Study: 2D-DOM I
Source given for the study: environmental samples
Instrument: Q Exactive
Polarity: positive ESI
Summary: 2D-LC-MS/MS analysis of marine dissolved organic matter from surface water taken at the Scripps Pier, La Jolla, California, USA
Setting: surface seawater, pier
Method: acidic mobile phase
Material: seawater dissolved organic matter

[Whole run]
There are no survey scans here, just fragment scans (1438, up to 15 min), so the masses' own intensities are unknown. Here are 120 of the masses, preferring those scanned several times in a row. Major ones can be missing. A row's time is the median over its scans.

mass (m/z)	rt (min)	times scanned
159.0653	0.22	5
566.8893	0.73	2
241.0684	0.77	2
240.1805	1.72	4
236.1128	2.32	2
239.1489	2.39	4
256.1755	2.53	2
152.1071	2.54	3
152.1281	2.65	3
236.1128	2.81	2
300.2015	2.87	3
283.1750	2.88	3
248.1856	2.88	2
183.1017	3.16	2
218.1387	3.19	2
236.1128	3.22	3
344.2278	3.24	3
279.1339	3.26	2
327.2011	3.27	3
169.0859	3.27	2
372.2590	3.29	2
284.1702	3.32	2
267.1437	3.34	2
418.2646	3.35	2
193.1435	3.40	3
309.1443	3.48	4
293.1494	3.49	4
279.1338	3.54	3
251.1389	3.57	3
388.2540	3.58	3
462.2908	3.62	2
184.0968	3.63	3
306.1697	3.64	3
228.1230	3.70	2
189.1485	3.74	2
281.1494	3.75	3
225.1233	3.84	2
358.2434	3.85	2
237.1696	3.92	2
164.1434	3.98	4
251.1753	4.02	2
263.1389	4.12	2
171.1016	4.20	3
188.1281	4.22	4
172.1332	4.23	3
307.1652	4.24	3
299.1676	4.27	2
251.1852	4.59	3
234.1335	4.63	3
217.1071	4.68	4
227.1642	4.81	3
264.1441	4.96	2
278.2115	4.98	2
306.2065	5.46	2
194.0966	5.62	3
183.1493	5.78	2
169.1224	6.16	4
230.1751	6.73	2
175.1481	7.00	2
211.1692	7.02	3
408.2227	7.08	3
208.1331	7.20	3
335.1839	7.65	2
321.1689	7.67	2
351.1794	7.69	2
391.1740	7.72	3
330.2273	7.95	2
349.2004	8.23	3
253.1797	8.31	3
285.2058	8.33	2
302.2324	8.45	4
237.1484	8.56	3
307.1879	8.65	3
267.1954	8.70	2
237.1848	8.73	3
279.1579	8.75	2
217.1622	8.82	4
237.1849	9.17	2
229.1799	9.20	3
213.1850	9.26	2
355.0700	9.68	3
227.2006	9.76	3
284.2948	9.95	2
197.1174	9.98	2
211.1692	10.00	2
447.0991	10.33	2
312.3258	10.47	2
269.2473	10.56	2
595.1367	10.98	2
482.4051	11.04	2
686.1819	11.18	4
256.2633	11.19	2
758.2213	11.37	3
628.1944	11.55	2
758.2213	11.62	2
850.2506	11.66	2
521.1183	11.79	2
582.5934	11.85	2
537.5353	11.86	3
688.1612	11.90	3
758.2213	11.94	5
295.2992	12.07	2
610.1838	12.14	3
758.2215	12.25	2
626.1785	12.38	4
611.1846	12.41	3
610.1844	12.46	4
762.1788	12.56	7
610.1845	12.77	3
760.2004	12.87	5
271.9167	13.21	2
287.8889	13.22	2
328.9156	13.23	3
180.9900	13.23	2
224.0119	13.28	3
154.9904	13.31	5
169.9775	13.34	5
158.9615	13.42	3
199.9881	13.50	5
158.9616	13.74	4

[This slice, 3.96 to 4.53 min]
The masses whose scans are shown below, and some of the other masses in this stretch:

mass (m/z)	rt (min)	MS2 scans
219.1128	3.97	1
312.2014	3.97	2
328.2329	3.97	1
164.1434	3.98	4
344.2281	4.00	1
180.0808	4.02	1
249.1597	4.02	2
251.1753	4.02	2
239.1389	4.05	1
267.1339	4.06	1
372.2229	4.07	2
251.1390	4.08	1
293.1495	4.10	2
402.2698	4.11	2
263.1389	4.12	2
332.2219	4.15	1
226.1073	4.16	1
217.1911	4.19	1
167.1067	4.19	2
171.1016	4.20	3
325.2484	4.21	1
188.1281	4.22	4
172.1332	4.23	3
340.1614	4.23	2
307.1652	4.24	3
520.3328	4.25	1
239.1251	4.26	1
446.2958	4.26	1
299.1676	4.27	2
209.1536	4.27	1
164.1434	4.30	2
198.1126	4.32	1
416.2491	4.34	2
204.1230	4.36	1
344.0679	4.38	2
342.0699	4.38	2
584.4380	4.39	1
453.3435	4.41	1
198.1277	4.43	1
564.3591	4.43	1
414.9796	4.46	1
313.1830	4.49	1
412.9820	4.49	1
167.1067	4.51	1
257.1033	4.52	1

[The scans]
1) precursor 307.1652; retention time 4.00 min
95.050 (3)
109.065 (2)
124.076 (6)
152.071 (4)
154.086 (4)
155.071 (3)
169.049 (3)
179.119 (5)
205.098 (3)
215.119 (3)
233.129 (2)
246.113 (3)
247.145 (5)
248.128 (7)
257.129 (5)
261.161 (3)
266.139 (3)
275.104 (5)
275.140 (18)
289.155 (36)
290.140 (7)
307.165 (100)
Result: The ion is C16H23N2O4+. Confidence 0.97.
Assigned peaks:
- 95.050 = C6H7O+
- 109.065 = C7H9O+ loss of C9H14N2O3
- 124.076 = C7H10NO+ loss of C9H13NO3
- 152.071 = C8H10NO2+ loss of C8H13NO2
- 154.086 = C8H12NO2+ loss of C8H11NO2
- 155.071 = C8H11O3+ loss of C8H12N2O
- 179.119 = C10H15N2O+ loss of C6H8O3
- 205.098 = C11H13N2O2+ loss of C5H10O2
- 215.119 = C13H15N2O+ loss of C3H8O3
- 233.129 = C13H17N2O2+ loss of C3H6O2
- 246.113 = C14H16NO3+ loss of C2H7NO
- 247.145 = C14H19N2O2+ loss of C2H4O2
- 248.128 = C14H18NO3+ loss of C2H5NO
- 257.129 = C15H17N2O2+
- 261.161 = C15H21N2O2+ loss of CH2O2
- 266.139 = C14H20NO4+ loss of C2H3N
- 275.140 = C15H19N2O3+ loss of CH4O
- 289.155 = C16H21N2O3+ loss of H2O
- 290.140 = C16H20NO4+ loss of NH3
- 307.165 = C16H23N2O4+ (precursor)

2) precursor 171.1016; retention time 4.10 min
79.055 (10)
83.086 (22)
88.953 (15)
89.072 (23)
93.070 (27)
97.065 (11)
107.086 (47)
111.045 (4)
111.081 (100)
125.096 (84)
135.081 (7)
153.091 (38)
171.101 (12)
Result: The ion is C9H15O3+. Confidence 1.00.
Assigned peaks:
- 79.055 = C6H7+ loss of C3H8O3
- 83.086 = C6H11+ loss of C3H4O3
- 93.070 = C7H9+ loss of C2H6O3
- 97.065 = C6H9O+ loss of C3H6O2
- 107.086 = C8H11+ loss of CH2O2 + H2O
- 111.045 = C6H7O2+ loss of C3H8O
- 111.081 = C7H11O+ loss of C2H4O2
- 125.096 = C8H13O+ loss of CH2O2
- 135.081 = C9H11O+ loss of 2 H2O
- 153.091 = C9H13O2+ loss of H2O
- 171.101 = C9H15O3+ (precursor)

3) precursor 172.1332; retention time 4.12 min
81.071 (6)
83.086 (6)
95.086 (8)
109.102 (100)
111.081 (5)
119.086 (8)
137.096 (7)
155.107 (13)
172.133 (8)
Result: The ion is C9H18NO2+. Confidence 1.00.
Assigned peaks:
- 81.071 = C6H9+ loss of C3H9NO2
- 83.086 = C6H11+ loss of C3H7NO2
- 95.086 = C7H11+ loss of C2H7NO2
- 109.102 = C8H13+ loss of CH5NO2
- 111.081 = C7H11O+ loss of C2H7NO
- 119.086 = C9H11+ loss of 2 H2O + NH3
- 137.096 = C9H13O+ loss of H2O + NH3
- 155.107 = C9H15O2+ loss of NH3
- 172.133 = C9H18NO2+ (precursor)

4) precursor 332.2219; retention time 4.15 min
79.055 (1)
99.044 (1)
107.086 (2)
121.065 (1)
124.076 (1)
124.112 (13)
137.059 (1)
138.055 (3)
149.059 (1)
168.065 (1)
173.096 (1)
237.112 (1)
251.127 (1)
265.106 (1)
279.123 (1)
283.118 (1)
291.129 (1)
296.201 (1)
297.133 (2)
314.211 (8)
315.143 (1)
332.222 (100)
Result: The ion is C20H30NO3+. Confidence 0.99.
Assigned peaks:
- 79.055 = C6H7+
- 99.044 = C5H7O2+
- 107.086 = C8H11+
- 121.065 = C8H9O+
- 124.076 = C7H10NO+
- 124.112 = C8H14N+
- 137.059 = C8H9O2+ loss of C12H21NO
- 138.055 = C7H8NO2+ loss of C13H22O
- 149.059 = C9H9O2+ loss of C11H21NO
- 168.065 = C8H10NO3+ loss of C12H20
- 173.096 = C12H13O+ loss of C8H17NO2
- 296.201 = C20H26NO+ loss of 2 H2O
- 332.222 = C20H30NO3+ (precursor)

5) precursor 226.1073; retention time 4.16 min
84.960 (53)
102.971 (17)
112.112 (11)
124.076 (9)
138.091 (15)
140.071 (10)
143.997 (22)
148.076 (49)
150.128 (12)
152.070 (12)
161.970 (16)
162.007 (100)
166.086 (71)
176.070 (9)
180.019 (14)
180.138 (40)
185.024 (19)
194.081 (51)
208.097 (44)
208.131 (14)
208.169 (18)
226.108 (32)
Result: Tentative composition C11H16NO4+.

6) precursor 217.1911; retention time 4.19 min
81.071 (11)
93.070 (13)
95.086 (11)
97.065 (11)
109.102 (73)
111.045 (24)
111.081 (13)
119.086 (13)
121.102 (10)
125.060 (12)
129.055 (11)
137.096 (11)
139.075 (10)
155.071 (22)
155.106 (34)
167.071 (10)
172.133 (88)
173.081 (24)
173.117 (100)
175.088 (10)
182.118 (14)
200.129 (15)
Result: Possibly a dimer of the ion at 109.102. Losses from the precursor: C2H7N to 172.133. Fragments with one fitting formula: 172.133 C9H18NO2+. Formula: undetermined. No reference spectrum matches.

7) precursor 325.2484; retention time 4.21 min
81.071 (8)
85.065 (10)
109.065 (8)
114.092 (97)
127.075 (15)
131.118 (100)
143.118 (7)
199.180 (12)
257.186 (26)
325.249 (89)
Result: C18H33N2O3+; most likely C18H32N2O3 as [M+H]+. No structure assigned. Confidence 0.84.
Assigned peaks:
- 81.071 = C6H9+
- 85.065 = C5H9O+
- 109.065 = C7H9O+
- 114.092 = C6H12NO+
- 127.075 = C7H11O2+ loss of C11H22N2O
- 131.118 = C6H15N2O+ loss of C12H18O2
- 143.118 = C7H15N2O+ loss of C11H18O2
- 199.180 = C11H23N2O+ loss of C7H10O2
- 257.186 = C13H25N2O3+ loss of C5H8
- 325.249 = C18H33N2O3+ (precursor)

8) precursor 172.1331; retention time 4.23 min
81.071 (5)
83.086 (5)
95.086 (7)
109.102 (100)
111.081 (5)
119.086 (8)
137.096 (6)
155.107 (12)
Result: The ion is C9H18NO2+. Confidence 1.00.
Assigned peaks:
- 81.071 = C6H9+ loss of C3H9NO2
- 83.086 = C6H11+ loss of C3H7NO2
- 95.086 = C7H11+ loss of C2H7NO2
- 109.102 = C8H13+ loss of CH5NO2
- 111.081 = C7H11O+ loss of C2H7NO
- 119.086 = C9H11+ loss of 2 H2O + NH3
- 137.096 = C9H13O+ loss of H2O + NH3
- 155.107 = C9H15O2+ loss of NH3

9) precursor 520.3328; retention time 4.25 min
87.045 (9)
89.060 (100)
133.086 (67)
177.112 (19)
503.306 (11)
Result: [M+NH4]+, C22H46O12, OCCOCCOCCOCCOCCOCCOCCOCCOCCOCCOCCO, undecaethylene glycol [level 2].
Assigned peaks:
- 87.045 = C4H7O2+
- 89.060 = C4H9O2+ from *CCOCCO
- 133.086 = C6H13O3+ from *CCOCCOCCO
- 177.112 = C8H17O4+ from *CCOCCOCCOCCO
- 503.306 = C22H47O12+ loss of NH3

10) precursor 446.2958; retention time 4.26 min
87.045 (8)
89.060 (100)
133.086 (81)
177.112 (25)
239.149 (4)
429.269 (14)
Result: C19H44NO10+; most likely C19H40O10 as [M+NH4]+. No structure assigned. Confidence 0.99. Likely class: Organooxygen compounds.
Assigned peaks:
- 87.045 = C4H7O2+
- 89.060 = C4H9O2+
- 133.086 = C6H13O3+
- 177.112 = C8H17O4+
- 239.149 = C10H23O6+
- 429.269 = C19H41O10+ loss of NH3
Structure candidates for C19H40O10 [M+NH4]+, most likely first:
- CC(O)COCCOCCOCCOCCOCCOCCOCCOCCO: 27%
- CC(CO)OCCOCCOCCOCCOCCOCCOCCOCCO (in silico): 9%
- nonaethylene glycol monomethyl ether, COCCOCCOCCOCCOCCOCCOCCOCCOCCO: 7%
- OCCCOCCOCCOCCOCCOCCOCCOCCOCCO (in silico): 4%
- something else: 53%

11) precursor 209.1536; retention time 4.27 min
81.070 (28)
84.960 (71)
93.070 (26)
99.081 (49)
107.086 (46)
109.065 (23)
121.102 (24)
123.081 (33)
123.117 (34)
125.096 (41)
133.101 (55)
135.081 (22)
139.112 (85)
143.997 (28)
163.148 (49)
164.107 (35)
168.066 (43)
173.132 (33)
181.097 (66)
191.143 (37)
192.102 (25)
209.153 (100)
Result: The ion is C13H21O2+. Confidence 1.00.
Assigned peaks:
- 81.070 = C6H9+ loss of C7H12O2
- 93.070 = C7H9+ loss of C6H12O2
- 99.081 = C6H11O+ loss of C7H10O
- 107.086 = C8H11+ loss of C5H10O2
- 109.065 = C7H9O+ loss of C6H12O
- 121.102 = C9H13+ loss of C4H8O2
- 123.081 = C8H11O+ loss of C5H10O
- 123.117 = C9H15+ loss of C4H6O2
- 125.096 = C8H13O+ loss of C5H8O
- 133.101 = C10H13+ loss of C3H8O2
- 135.081 = C9H11O+ loss of C4H10O
- 139.112 = C9H15O+ loss of C4H6O
- 163.148 = C12H19+ loss of CH2O2
- 173.132 = C13H17+ loss of 2 H2O
- 191.143 = C13H19O+ loss of H2O
- 209.153 = C13H21O2+ (precursor)
Structure candidates for C13H20O2 [M+H]+, most likely first:
- CC(=O)C=CC12OC1(C)CCCC2(C)C: 32%
- hydroxy-beta-ionone, CC(=O)C=CC1=C(C)CC(O)CC1(C)C: 4%
- something else: 64%

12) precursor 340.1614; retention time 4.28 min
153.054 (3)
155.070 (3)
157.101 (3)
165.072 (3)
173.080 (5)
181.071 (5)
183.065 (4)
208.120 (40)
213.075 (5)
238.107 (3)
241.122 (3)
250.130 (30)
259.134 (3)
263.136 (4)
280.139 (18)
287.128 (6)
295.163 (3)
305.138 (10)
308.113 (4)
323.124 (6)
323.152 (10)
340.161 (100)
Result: Losses from the precursor: C5H8O4 to 208.120. Fragments with one fitting formula: 155.070 C8H11O3+. Formula: undetermined. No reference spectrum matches.

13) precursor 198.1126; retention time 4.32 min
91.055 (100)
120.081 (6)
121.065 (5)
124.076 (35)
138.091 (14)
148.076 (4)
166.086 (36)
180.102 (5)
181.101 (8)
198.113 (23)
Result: The ion is C10H16NO3+. Confidence 1.00.
Assigned peaks:
- 91.055 = C7H7+ loss of C3H9NO3
- 120.081 = C8H10N+ loss of C2H6O3
- 121.065 = C8H9O+ loss of C2H7NO2
- 124.076 = C7H10NO+ loss of C3H6O2
- 138.091 = C8H12NO+ loss of C2H4O2
- 148.076 = C9H10NO+
- 166.086 = C9H12NO2+ loss of CH4O
- 180.102 = C10H14NO2+ loss of H2O
- 198.113 = C10H16NO3+ (precursor)

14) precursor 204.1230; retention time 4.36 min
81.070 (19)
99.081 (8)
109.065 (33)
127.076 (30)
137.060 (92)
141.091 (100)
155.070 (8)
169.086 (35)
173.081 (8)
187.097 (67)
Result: The ion is C9H18NO4+. Confidence 1.00.
Assigned peaks:
- 81.070 = C6H9+ loss of C3H9NO4
- 99.081 = C6H11O+ loss of C3H7NO3
- 109.065 = C7H9O+
- 127.076 = C7H11O2+ loss of C2H7NO2
- 137.060 = C8H9O2+
- 141.091 = C8H13O2+ loss of CH5NO2
- 155.070 = C8H11O3+
- 169.086 = C9H13O3+ loss of H2O + NH3
- 173.081 = C8H13O4+ loss of CH5N
- 187.097 = C9H15O4+ loss of NH3

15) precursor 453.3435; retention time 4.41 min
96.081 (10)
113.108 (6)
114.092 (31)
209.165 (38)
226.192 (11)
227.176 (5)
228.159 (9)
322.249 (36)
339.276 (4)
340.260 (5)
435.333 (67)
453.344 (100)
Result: The ion is C24H45N4O4+. Confidence 0.99. Likely class: Lactams.
Assigned peaks:
- 96.081 = C6H10N+
- 113.108 = C6H13N2+
- 114.092 = C6H12NO+
- 209.165 = C12H21N2O+
- 226.192 = C12H24N3O+
- 227.176 = C12H23N2O2+
- 228.159 = C12H22NO3+
- 322.249 = C18H32N3O2+ loss of C6H13NO2
- 339.276 = C18H35N4O2+ loss of C6H10O2
- 340.260 = C18H34N3O3+ loss of C6H11NO
- 435.333 = C24H43N4O3+ loss of H2O
- 453.344 = C24H45N4O4+ (precursor)

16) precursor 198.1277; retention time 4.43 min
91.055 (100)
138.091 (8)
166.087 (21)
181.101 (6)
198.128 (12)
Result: The ion is C14H16N+. Confidence 1.00.
Assigned peaks:
- 91.055 = C7H7+ loss of C7H9N
- 181.101 = C14H13+ loss of NH3
- 198.128 = C14H16N+ (precursor)

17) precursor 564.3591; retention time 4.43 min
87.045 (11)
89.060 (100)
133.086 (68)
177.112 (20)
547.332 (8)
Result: Neutral formula C24H50O13 ([M+NH4]+); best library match dodecaethylene glycol, SMILES OCCOCCOCCOCCOCCOCCOCCOCCOCCOCCOCCOCCO.
Assigned peaks:
- 87.045 = C4H7O2+
- 89.060 = C4H9O2+ from *CCOCCO
- 133.086 = C6H13O3+ from *CCOCCOCCO
- 177.112 = C8H17O4+ from *CCOCCOCCOCCO
- 547.332 = C24H51O13+ loss of NH3

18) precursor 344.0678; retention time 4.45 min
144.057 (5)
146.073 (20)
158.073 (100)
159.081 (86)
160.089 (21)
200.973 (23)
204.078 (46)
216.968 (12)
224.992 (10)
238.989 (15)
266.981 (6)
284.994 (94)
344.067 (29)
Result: Reads as calcium adduct ion (CaC9H22NO8S+). Confidence 0.66.

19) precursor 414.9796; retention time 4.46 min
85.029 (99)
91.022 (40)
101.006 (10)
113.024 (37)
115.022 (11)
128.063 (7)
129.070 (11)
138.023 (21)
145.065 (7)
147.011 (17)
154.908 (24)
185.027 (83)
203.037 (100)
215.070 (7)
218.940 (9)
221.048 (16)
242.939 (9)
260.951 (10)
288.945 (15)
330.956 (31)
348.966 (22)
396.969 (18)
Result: Fragments with one fitting formula: 129.070 C10H9+, 113.024 C5H5O3+, 85.029 C4H5O2+. Formula: undetermined. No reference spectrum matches.

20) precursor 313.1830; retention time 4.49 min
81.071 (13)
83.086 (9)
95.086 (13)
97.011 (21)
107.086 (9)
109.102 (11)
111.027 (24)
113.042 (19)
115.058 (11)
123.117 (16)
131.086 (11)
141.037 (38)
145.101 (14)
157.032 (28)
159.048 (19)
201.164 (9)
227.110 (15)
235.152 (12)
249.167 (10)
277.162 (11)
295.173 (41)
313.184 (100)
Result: Tentative composition C17H29O3S+. Confidence 0.85.
Assigned peaks:
- 81.071 = C6H9+
- 83.086 = C6H11+
- 95.086 = C7H11+
- 97.011 = C5H5S+
- 107.086 = C8H11+
- 109.102 = C8H13+
- 111.027 = C6H7S+
- 113.042 = C6H9S+
- 115.058 = C6H11S+ loss of C11H18O3
- 123.117 = C9H15+ loss of C8H14O3S
- 131.086 = C10H11+
- 141.037 = C7H9OS+ loss of C10H20O2
- 145.101 = C11H13+
- 157.032 = C7H9O2S+ loss of C10H20O
- 159.048 = C7H11O2S+ loss of C10H18O
- 201.164 = C15H21+
- 227.110 = C12H19O2S+ loss of C5H10O
- 235.152 = C15H23S+ loss of C2H6O3
- 249.167 = C16H25S+ loss of CH2O2 + H2O
- 277.162 = C17H25OS+ loss of 2 H2O
- 295.173 = C17H27O2S+ loss of H2O
- 313.184 = C17H29O3S+ (precursor)

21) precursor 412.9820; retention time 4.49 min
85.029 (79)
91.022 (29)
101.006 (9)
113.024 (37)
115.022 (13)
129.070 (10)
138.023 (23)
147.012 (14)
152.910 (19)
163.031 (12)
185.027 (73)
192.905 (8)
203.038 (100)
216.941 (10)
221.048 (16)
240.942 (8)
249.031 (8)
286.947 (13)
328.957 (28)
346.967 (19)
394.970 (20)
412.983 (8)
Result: Likely metal adduct ion. Confidence 0.55.

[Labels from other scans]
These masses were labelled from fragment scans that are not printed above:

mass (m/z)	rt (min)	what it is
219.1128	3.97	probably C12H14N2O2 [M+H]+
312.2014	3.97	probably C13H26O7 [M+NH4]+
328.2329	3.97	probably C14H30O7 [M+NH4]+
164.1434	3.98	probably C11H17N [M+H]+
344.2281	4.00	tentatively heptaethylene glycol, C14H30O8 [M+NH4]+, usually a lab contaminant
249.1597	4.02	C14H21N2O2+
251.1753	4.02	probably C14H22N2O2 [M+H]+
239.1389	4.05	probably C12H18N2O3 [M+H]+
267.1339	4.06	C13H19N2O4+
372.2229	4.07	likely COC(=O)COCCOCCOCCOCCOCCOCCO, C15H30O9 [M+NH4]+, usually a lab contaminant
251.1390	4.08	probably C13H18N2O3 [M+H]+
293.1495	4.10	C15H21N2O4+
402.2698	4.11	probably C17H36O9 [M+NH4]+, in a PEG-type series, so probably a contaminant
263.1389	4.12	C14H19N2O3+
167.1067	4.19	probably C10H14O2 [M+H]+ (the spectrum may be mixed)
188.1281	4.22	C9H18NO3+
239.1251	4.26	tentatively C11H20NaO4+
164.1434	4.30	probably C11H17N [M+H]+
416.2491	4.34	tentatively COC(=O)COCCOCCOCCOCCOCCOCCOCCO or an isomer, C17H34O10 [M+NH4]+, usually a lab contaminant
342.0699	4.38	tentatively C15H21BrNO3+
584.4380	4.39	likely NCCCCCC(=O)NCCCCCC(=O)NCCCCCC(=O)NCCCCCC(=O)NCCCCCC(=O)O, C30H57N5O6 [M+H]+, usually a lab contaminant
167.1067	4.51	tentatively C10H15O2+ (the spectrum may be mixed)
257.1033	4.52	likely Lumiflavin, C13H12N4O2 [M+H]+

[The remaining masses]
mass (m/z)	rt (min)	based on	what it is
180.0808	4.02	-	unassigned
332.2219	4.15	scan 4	C20H30NO3+
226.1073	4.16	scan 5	tentatively C11H16NO4+
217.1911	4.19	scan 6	unassigned
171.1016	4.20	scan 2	C9H15O3+
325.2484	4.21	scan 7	probably C18H32N2O3 [M+H]+
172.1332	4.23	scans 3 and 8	C9H18NO2+
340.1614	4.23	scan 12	unassigned
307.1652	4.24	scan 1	C16H23N2O4+
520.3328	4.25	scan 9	putatively undecaethylene glycol, C22H46O12 [M+NH4]+, usually a lab contaminant
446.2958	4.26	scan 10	probably C19H40O10 [M+NH4]+, in a PEG-type series, so probably a contaminant
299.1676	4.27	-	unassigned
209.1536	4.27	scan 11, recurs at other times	C13H21O2+ (perhaps background, or a peak's tail)
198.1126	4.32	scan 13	C10H16NO3+
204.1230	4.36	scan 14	C9H18NO4+
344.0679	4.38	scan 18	probably a calcium adduct ion
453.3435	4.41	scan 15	C24H45N4O4+
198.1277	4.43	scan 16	C14H16N+
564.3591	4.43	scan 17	putatively dodecaethylene glycol, C24H50O13 [M+NH4]+, usually a lab contaminant
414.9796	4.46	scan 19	unassigned
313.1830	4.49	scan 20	tentatively C17H29O3S+
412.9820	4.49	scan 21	probably a metal adduct ion